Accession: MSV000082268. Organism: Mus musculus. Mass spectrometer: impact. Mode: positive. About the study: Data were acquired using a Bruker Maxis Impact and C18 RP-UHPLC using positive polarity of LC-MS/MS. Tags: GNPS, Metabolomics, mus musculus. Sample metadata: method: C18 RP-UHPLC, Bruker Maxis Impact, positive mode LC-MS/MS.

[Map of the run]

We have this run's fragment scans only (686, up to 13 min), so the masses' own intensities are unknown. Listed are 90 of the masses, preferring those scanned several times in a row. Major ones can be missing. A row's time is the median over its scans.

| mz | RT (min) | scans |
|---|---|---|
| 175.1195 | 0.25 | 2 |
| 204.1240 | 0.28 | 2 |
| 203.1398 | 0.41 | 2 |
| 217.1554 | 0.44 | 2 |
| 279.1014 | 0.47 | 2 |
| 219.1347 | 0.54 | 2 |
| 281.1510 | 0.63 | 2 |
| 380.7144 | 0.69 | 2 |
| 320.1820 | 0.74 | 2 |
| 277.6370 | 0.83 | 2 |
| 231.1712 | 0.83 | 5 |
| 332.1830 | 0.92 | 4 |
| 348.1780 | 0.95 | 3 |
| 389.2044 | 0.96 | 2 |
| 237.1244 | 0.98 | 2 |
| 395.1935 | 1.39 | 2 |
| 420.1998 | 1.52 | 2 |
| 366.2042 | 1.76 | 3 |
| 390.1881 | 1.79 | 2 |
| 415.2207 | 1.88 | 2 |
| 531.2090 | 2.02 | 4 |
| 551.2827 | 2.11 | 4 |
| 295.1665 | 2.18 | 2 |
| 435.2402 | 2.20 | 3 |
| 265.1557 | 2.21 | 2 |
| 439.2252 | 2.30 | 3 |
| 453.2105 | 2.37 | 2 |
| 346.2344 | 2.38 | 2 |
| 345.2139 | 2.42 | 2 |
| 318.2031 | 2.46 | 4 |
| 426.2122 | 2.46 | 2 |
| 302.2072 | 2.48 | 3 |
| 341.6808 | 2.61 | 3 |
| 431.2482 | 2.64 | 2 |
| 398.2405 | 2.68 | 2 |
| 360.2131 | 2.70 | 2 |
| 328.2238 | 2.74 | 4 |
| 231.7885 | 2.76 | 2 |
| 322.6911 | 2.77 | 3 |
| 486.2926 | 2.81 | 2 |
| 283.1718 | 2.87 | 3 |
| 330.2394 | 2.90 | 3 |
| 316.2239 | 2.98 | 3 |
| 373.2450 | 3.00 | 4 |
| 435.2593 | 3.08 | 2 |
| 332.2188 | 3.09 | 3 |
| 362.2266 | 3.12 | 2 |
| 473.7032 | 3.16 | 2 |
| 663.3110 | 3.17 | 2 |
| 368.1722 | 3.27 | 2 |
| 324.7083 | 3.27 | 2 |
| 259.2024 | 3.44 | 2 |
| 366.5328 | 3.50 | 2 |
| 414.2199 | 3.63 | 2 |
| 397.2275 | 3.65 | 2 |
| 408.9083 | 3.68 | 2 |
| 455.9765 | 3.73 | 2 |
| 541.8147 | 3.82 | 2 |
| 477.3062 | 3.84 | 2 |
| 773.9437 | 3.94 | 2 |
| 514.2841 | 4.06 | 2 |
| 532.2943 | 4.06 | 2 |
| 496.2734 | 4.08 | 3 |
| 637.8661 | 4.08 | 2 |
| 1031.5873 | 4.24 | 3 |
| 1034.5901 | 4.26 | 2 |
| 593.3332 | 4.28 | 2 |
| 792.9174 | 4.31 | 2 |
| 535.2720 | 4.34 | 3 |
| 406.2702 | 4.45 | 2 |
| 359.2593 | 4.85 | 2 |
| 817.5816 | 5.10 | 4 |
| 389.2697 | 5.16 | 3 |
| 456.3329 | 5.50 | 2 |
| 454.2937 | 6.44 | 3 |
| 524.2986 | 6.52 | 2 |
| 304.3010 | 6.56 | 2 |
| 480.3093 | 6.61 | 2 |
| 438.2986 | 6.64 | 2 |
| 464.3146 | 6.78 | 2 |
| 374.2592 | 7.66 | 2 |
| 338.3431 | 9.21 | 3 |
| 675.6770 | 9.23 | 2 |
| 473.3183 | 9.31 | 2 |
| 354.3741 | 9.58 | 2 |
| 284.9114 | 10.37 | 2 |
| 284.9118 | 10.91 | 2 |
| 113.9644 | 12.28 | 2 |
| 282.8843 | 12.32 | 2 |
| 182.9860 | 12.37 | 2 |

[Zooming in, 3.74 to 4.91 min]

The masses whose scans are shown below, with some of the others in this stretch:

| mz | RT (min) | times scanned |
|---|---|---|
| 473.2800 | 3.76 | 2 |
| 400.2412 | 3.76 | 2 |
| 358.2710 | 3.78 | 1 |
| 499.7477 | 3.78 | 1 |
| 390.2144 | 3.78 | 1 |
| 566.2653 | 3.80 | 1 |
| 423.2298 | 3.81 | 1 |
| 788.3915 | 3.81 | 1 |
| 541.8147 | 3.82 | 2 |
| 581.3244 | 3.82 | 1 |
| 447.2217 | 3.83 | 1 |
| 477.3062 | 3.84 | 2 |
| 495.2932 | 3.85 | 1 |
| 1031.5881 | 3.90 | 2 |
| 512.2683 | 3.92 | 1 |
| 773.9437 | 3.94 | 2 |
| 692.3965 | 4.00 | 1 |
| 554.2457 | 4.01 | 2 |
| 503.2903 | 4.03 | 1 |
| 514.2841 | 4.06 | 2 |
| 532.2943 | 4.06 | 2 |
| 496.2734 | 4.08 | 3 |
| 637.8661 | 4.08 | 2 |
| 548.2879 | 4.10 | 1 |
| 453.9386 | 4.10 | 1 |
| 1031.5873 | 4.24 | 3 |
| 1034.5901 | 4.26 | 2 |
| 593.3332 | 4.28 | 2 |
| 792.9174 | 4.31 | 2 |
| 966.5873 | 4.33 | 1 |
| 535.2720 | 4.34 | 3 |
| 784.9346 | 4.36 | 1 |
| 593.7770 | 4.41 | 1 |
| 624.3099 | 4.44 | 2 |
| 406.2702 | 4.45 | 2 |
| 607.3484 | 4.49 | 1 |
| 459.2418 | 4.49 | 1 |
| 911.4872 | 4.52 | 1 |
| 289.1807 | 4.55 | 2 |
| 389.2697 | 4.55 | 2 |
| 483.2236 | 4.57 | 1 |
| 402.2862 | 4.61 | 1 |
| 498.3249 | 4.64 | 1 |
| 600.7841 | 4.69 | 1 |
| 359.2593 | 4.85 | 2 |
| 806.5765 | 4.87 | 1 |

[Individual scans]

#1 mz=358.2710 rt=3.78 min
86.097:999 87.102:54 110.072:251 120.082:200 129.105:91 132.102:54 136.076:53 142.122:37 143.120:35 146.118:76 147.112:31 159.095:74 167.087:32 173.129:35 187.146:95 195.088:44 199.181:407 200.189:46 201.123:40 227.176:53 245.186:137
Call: [M+H]+ of C18H35N3O4; a weak lead is Leu-leu-leu, CC(C)CC(N)C(=O)NC(CC(C)C)C(=O)NC(CC(C)C)C(=O)O or something close to it. (p = 0.51).
Annotated peaks: m/z 245.186 C12H25N2O3+; m/z 227.176 C12H23N2O2+; m/z 199.181 C11H23N2O+; m/z 187.146 C9H19N2O2+; m/z 146.118 C7H16NO2+; m/z 132.102 C6H14NO2+; m/z 110.072 C5H8N3+; m/z 86.097 C5H12N+
Chance of each structure for C18H35N3O4 [M+H]+: Leu-leu-leu, CC(C)CC(N)C(=O)NC(CC(C)C)C(=O)NC(CC(C)C)C(=O)O (20%); Ile-Ile-Ile, CCC(C)C(N)C(=O)NC(C(=O)NC(C(=O)O)C(C)CC)C(C)CC (5%); not listed (75%)

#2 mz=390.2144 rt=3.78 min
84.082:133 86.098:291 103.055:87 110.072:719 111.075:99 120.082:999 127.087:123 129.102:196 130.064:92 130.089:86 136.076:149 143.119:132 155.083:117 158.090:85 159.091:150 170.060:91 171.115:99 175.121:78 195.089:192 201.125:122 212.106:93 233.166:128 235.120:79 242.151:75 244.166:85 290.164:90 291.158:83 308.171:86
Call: Low-mass fragments fit 143.119 C7H15N2O+, 103.055 C8H7+, 86.098 C5H12N+, 84.082 C5H10N+. Ranked ion formulas (unconfirmed): C19H28N5O4+, score 0.09.

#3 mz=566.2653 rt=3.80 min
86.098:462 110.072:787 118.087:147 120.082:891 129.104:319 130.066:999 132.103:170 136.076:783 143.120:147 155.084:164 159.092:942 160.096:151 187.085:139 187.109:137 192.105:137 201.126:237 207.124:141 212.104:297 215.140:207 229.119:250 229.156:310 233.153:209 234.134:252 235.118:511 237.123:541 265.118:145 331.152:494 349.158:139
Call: Low-mass fragments fit 159.092 C10H11N2+, 132.103 C6H14NO2+, 130.066 C9H8N+, 118.087 C5H12NO2+, 110.072 C5H8N3+.

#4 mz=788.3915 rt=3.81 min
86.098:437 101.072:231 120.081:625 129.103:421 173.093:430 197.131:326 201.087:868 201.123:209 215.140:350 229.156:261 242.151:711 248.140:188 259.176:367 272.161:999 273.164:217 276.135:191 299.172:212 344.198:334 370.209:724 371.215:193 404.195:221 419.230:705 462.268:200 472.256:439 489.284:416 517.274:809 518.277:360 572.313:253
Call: Low-mass fragments fit 101.072 C4H9N2O+, 86.098 C5H12N+.

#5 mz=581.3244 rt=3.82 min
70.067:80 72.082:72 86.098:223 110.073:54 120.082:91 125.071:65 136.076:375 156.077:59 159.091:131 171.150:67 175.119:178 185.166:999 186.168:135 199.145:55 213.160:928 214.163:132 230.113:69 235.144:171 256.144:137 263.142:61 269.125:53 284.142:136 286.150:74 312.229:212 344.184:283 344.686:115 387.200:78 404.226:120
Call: Low-mass fragments fit 156.077 C6H10N3O2+.

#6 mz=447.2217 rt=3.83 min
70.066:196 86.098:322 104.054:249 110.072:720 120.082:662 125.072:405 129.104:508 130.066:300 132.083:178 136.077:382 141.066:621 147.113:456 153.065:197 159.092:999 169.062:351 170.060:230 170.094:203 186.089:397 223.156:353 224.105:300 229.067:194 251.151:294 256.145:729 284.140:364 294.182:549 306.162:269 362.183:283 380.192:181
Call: Low-mass fragments fit 159.092 C10H11N2+, 147.113 C6H15N2O2+, 141.066 C6H9N2O2+, 130.066 C9H8N+, 125.072 C6H9N2O+, 110.072 C5H8N3+, 70.066 C4H8N+.

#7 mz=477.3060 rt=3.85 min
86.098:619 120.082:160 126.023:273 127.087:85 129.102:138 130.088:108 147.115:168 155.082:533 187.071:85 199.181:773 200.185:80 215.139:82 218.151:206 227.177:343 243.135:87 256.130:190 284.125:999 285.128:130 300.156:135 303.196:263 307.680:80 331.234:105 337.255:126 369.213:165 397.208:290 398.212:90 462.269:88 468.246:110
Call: Low-mass fragments fit 130.088 C6H12NO2+.

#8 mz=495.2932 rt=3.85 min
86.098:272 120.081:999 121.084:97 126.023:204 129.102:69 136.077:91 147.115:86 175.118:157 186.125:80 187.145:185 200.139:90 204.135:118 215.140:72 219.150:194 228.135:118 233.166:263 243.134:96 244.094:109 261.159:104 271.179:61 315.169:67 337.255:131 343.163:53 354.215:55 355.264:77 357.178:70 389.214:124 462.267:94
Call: Low-mass fragments fit 86.098 C5H12N+.

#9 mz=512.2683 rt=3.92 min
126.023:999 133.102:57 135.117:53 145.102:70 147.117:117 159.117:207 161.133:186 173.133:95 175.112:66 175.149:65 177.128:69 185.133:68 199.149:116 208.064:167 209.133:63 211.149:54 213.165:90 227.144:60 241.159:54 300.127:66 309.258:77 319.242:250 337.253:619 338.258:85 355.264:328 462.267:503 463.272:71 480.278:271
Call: Ion formula probably C26H42NO7S+. (p = 0.59).
Annotated peaks: m/z 355.264 C24H35O2+; m/z 337.253 C24H33O+; m/z 319.242 C24H31+; m/z 309.258 C23H33+; m/z 300.127 C14H22NO4S+; m/z 241.159 C17H21O+; m/z 227.144 C16H19O+; m/z 213.165 C16H21+; m/z 211.149 C16H19+; m/z 209.133 C16H17+; m/z 208.064 C7H14NO4S+; m/z 199.149 C15H19+; m/z 185.133 C14H17+; m/z 177.128 C12H17O+; m/z 175.149 C13H19+; m/z 173.133 C13H17+; m/z 161.133 C12H17+; m/z 159.117 C12H15+; m/z 147.117 C11H15+; m/z 145.102 C11H13+; m/z 135.117 C10H15+; m/z 133.102 C10H13+; m/z 126.023 C2H8NO3S+

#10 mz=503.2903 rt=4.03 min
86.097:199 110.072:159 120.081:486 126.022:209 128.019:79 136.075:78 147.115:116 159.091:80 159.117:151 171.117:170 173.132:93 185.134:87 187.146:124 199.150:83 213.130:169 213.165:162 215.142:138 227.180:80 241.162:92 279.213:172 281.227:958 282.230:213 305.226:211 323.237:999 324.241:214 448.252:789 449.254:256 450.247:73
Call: Low-mass fragments fit 171.117 C13H15+, 159.117 C12H15+, 110.072 C5H8N3+, 86.097 C5H12N+.

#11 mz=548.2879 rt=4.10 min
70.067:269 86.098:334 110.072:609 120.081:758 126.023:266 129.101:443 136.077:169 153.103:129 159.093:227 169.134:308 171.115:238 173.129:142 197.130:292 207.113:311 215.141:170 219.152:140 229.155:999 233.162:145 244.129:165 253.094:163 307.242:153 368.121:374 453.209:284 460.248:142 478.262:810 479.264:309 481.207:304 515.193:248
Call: Low-mass fragments fit 153.103 C8H13N2O+, 86.098 C5H12N+.

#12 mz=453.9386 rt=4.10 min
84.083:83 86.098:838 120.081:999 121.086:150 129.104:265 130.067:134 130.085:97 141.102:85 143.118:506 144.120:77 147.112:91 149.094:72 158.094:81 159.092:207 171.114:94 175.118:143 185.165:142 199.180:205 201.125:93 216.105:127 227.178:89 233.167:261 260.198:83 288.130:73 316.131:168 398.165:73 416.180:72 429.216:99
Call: Low-mass fragments fit 159.092 C10H11N2+, 86.098 C5H12N+.

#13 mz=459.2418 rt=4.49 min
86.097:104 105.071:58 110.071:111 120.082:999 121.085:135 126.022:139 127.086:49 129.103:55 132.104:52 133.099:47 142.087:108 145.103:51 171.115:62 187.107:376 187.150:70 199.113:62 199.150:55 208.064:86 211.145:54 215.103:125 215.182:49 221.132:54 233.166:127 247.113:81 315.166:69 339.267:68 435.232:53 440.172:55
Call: Low-mass fragments fit 142.087 C7H12NO2+, 110.071 C5H8N3+, 105.071 C8H9+, 86.097 C5H12N+.

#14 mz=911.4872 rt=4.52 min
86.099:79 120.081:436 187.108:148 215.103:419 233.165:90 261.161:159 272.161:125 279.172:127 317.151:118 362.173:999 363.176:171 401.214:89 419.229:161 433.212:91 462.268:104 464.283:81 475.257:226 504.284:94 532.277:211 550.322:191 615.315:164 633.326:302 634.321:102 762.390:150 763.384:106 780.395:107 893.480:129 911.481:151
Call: Likely formula C45H66N8O12 ([M+H]+, ion C45H67N8O12+). (p = 0.71).
Annotated peaks: m/z 893.480 C45H65N8O11+ (H2O lost); m/z 634.321 C29H44N7O9+; m/z 279.172 C15H23N2O3+; m/z 272.161 C12H22N3O4+; m/z 261.161 C15H21N2O2+; m/z 233.165 C14H21N2O+; m/z 187.108 C8H15N2O3+

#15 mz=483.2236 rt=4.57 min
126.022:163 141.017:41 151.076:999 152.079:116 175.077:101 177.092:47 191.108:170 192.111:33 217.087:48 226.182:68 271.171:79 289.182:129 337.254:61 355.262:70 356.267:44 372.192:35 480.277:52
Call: Likely formula C24H34O10 ([M+H]+, ion C24H35O10+). (p = 0.82).
Annotated peaks: m/z 289.182 C18H25O3+; m/z 271.171 C18H23O2+; m/z 217.087 C13H13O3+; m/z 191.108 C12H15O2+; m/z 177.092 C11H13O2+; m/z 151.076 C9H11O2+

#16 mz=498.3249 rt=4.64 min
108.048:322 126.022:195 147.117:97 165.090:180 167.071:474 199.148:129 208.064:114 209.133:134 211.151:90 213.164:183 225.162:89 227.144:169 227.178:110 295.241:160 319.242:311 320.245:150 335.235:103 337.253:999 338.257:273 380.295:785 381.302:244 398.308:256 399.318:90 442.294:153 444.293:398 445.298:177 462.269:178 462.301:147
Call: [M+H]+ of C27H47NO5S; best candidate, uncertain: CC(CCC(=O)NCCS(C)=O)C1CCC2C3C(O)CC4CC(O)CCC4(C)C3CC(O)C12C. (p = 0.54).
Annotated peaks: m/z 444.293 C27H42NO2S+ (3 H2O lost); m/z 398.308 C26H40NO2+; m/z 381.302 C23H41O4+; m/z 380.295 C26H38NO+; m/z 337.253 C24H33O+; m/z 227.144 C16H19O+; m/z 213.164 C16H21+; m/z 209.133 C16H17+; m/z 208.064 C7H14NO4S+; m/z 167.071 C9H11O3+; m/z 147.117 C11H15+; m/z 126.022 C2H8NO3S+; m/z 108.048 C3H10NOS+
Chance of each structure for C27H47NO5S [M+H]+: CC(CCC(=O)NCCS(C)=O)C1CCC2C3C(O)CC4CC(O)CCC4(C)C3CC(O)C12C (54%); not listed (46%)

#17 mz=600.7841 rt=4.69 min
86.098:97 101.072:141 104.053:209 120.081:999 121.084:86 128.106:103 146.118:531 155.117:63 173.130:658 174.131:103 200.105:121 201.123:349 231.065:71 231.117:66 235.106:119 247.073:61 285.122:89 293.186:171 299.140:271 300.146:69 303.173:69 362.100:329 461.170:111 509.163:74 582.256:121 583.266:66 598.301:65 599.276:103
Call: Low-mass fragments fit 101.072 C4H9N2O+.

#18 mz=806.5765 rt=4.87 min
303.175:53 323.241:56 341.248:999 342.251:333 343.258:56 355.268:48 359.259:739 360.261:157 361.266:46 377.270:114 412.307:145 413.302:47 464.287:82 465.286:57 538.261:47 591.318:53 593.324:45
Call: Ion formula probably C46H80NO10+. Another ion of the same compound would help confirm this. (p = 0.51).
Annotated peaks: m/z 465.286 C26H41O7+; m/z 464.287 C22H42NO9+; m/z 412.307 C23H42NO5+; m/z 377.270 C23H37O4+; m/z 359.259 C23H35O3+; m/z 341.248 C23H33O2+; m/z 303.175 C22H23O+

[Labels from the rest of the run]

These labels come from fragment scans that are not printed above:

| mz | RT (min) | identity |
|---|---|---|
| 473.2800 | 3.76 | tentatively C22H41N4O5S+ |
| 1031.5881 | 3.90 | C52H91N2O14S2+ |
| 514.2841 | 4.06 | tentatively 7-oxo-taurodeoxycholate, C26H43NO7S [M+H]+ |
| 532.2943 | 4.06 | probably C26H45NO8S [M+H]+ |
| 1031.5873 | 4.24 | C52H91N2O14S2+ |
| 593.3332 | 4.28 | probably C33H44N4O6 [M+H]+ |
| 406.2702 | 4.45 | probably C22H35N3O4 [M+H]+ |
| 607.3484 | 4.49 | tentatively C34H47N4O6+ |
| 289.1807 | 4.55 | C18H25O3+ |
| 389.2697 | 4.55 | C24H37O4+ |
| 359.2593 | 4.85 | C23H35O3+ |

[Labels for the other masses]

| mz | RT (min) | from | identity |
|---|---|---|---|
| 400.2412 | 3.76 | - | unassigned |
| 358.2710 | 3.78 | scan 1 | tentatively Leu-leu-leu or an isomer, C18H35N3O4 [M+H]+ |
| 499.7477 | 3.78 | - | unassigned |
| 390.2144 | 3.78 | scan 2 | unassigned |
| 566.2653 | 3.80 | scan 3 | unassigned |
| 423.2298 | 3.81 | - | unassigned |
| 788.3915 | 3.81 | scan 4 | unassigned |
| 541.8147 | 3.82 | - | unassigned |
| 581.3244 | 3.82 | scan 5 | unassigned |
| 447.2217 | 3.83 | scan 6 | unassigned |
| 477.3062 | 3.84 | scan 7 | unassigned |
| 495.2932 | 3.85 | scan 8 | unassigned |
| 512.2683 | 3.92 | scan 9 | tentatively C26H42NO7S+ |
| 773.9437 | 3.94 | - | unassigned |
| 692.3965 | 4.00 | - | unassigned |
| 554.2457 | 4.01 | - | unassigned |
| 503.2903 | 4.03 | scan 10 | unassigned |
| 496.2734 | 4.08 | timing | probably [M+H-H2O]+ of the molecule that gives 514.2841 (tentatively 7-oxo-taurodeoxycholate) |
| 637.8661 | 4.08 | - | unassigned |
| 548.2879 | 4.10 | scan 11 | unassigned |
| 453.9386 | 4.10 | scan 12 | unassigned |
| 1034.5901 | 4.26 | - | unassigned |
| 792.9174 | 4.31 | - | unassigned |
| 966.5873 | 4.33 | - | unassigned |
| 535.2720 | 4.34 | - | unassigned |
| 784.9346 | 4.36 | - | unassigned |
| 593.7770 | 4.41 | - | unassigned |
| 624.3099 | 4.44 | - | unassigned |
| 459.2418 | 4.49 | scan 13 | unassigned |
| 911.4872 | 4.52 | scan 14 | probably C45H66N8O12 [M+H]+ |
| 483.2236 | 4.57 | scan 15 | probably C24H34O10 [M+H]+ |
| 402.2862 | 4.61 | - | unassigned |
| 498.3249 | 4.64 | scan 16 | tentatively CC(CCC(=O)NCCS(C)=O)C1CCC2C3C(O)CC4CC(O)CCC4(C)C3CC(O)C12C, C27H47NO5S [M+H]+ |
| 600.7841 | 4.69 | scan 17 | unassigned |
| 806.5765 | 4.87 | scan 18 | tentatively C46H80NO10+ |

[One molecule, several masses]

- At 4.06 min, 2 masses probably come from one molecule, tentatively 7-oxo-taurodeoxycholate (C26H43NO7S): 514.2841 [M+H]+ and 496.2734 [M+H-H2O]+.